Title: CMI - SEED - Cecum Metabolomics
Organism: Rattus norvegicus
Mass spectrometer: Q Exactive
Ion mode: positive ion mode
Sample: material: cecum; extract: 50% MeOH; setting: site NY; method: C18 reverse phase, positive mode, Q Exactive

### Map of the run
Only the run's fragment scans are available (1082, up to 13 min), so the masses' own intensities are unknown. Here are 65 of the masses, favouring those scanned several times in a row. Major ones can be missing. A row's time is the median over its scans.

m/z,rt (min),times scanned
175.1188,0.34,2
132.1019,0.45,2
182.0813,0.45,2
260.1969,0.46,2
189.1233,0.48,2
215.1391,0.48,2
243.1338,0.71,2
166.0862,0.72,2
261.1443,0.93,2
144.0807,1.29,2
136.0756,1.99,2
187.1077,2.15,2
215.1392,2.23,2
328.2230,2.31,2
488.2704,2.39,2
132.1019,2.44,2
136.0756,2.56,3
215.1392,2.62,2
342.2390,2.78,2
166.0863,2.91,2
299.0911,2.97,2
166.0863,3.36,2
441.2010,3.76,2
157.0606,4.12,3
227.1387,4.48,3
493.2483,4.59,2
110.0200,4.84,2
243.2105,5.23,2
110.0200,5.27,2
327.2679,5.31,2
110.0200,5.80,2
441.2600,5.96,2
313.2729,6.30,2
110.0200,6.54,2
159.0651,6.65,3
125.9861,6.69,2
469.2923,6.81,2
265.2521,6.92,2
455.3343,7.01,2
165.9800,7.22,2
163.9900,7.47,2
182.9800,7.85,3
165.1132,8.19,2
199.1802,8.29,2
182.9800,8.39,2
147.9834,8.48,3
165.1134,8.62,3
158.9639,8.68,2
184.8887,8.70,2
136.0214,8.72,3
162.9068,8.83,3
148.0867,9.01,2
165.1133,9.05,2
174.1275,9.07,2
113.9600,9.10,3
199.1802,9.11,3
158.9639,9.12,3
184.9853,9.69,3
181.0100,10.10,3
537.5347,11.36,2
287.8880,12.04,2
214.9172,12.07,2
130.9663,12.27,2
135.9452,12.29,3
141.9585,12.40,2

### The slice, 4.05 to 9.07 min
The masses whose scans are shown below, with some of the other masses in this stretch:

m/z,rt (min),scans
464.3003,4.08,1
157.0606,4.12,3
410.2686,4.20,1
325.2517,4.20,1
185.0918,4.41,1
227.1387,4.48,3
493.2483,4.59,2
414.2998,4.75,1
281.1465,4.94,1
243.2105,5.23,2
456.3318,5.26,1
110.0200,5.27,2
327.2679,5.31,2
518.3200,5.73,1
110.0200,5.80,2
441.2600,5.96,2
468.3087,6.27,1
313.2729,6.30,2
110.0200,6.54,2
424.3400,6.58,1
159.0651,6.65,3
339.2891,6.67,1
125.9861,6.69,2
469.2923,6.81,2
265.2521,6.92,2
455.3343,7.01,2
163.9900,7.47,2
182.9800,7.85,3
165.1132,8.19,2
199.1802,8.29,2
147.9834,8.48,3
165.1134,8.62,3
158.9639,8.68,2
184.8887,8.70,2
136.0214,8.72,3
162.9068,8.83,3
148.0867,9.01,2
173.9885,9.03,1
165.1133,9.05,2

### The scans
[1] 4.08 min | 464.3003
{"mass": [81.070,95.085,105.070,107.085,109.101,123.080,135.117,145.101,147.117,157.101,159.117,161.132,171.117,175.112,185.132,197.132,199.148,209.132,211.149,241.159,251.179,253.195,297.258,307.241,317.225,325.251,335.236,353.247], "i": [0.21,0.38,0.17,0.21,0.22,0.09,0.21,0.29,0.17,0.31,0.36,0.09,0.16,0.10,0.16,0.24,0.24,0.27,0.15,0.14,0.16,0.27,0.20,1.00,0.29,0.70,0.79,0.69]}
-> Composition C26H42NO6+; not identified further.

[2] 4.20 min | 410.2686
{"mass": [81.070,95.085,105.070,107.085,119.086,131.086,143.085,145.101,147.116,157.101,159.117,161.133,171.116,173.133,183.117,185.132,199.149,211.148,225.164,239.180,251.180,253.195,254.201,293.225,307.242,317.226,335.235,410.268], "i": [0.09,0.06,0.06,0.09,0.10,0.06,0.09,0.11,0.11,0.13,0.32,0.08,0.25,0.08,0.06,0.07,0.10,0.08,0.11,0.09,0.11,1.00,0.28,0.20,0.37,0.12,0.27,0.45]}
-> Composition C26H36NO3+; not identified further.

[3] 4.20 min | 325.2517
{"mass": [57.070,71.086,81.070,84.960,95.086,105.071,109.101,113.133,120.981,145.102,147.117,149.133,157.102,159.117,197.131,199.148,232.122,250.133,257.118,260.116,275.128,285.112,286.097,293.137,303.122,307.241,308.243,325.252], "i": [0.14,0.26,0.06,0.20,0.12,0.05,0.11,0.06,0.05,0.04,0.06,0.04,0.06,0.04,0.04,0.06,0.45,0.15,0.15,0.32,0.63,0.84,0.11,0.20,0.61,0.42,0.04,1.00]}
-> Losses from the precursor: H2O to 307.241. By mass alone: 109.101 C8H13+, 95.086 C7H11+, 81.070 C6H9+, 71.086 C5H11+, 57.070 C4H9+. Formula: undetermined. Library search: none.

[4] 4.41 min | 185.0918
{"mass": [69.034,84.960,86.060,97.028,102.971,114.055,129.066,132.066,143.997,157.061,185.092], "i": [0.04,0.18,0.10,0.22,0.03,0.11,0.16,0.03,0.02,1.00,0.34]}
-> Ion C8H13N2O3+, likely [M+H]+ of C8H12N2O3; structure open.
Possible structures for C8H12N2O3 [M+H]+ (probability): barbital, CCC1(CC)C(=O)NC(=O)NC1=O, p=39%; 1,5-diethyl-1,3-diazinane-2,4,6-trione, CCC1C(=O)NC(=O)N(CC)C1=O, p=4%; 6-ethoxy-5,5-dimethylpyrimidine-2,4-dione, CCOC1=NC(=O)NC(=O)C1(C)C, p=3%; none of these, p=54%

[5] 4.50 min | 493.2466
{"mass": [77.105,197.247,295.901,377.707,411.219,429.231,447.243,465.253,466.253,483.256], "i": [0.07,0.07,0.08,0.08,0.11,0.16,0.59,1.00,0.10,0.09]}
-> Losses from the precursor: CO to 465.253, CH2O2 to 447.243, CH2O2 + H2O to 429.231. Candidate ion formulas, none certain: C32H33N2O3+, score 0.25; C23H41O9S+, score 0.12. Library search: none.

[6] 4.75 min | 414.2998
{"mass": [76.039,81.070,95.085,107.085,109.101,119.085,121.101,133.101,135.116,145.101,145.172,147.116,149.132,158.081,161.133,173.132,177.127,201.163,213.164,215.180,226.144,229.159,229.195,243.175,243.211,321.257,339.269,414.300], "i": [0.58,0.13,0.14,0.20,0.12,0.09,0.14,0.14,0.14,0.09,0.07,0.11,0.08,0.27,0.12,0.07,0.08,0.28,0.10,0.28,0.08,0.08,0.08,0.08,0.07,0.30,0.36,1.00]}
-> Composition C26H40NO3+; not identified further. Class: Steroids and steroid derivatives.

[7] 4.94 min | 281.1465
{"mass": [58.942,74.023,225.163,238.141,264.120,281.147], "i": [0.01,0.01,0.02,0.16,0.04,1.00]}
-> Composition C12H22N2NaO4+; not identified further.

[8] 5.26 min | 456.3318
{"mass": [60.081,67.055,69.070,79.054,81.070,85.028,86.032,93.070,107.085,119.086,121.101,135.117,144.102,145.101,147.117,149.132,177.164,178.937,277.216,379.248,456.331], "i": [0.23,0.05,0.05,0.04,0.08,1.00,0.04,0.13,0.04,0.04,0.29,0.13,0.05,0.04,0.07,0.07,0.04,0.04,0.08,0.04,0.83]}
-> acylcarnitine; CAR 18:2;O2; C25H45NO6; [M+H]+.

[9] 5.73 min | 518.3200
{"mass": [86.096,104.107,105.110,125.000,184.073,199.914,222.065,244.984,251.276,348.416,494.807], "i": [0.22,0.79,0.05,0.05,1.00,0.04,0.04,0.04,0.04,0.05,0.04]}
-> Ion C26H49NO7P+, likely [M+H]+ of C26H48NO7P; structure open. Class: Glycerophospholipids.

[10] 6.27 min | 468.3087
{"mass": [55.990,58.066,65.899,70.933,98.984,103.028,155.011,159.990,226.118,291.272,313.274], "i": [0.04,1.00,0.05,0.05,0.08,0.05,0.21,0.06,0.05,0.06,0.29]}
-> Composition C22H47NO7P+; not identified further. Class: Glycerophospholipids.

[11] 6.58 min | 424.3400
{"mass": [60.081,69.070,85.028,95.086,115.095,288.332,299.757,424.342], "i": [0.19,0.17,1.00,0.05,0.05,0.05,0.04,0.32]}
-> Composition C25H46NO4+; not identified further.

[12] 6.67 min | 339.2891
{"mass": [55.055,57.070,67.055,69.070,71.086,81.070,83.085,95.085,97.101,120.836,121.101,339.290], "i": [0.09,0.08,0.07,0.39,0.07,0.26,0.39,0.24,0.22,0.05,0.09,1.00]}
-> Composition C21H39O3+; not identified further.

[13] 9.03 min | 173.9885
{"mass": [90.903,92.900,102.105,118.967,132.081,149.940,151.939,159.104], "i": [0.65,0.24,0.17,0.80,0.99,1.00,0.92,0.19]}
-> Likely inorganic or metal-containing ion.

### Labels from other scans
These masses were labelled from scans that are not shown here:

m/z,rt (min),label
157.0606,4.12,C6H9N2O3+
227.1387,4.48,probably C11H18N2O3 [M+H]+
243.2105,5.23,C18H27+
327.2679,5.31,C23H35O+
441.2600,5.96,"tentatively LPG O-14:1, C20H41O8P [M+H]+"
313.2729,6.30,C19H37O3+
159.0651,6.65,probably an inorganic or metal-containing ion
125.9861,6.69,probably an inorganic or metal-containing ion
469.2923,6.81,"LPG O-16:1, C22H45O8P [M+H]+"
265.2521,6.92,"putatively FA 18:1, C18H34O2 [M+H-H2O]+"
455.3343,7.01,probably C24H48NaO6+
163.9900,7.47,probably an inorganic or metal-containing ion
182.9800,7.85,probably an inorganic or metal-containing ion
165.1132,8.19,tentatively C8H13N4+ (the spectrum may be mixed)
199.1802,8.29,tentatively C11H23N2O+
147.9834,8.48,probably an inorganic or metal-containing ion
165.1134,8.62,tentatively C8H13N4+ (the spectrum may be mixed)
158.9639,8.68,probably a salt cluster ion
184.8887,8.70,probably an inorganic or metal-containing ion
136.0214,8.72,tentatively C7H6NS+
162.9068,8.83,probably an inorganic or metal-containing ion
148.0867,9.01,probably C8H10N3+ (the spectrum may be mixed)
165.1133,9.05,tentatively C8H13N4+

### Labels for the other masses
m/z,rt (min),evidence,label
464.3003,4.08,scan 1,C26H42NO6+
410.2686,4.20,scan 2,C26H36NO3+
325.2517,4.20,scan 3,unknown
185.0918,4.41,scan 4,probably C8H12N2O3 [M+H]+
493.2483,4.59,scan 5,unknown
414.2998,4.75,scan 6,C26H40NO3+
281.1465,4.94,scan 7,C12H22N2NaO4+
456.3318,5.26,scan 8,"CAR 18:2;O2, C25H45NO6 [M+H]+"
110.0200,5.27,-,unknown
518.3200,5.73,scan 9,probably C26H48NO7P [M+H]+
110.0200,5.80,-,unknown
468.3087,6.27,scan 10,C22H47NO7P+
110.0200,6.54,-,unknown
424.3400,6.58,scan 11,C25H46NO4+
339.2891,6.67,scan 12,C21H39O3+
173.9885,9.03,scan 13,probably an inorganic or metal-containing ion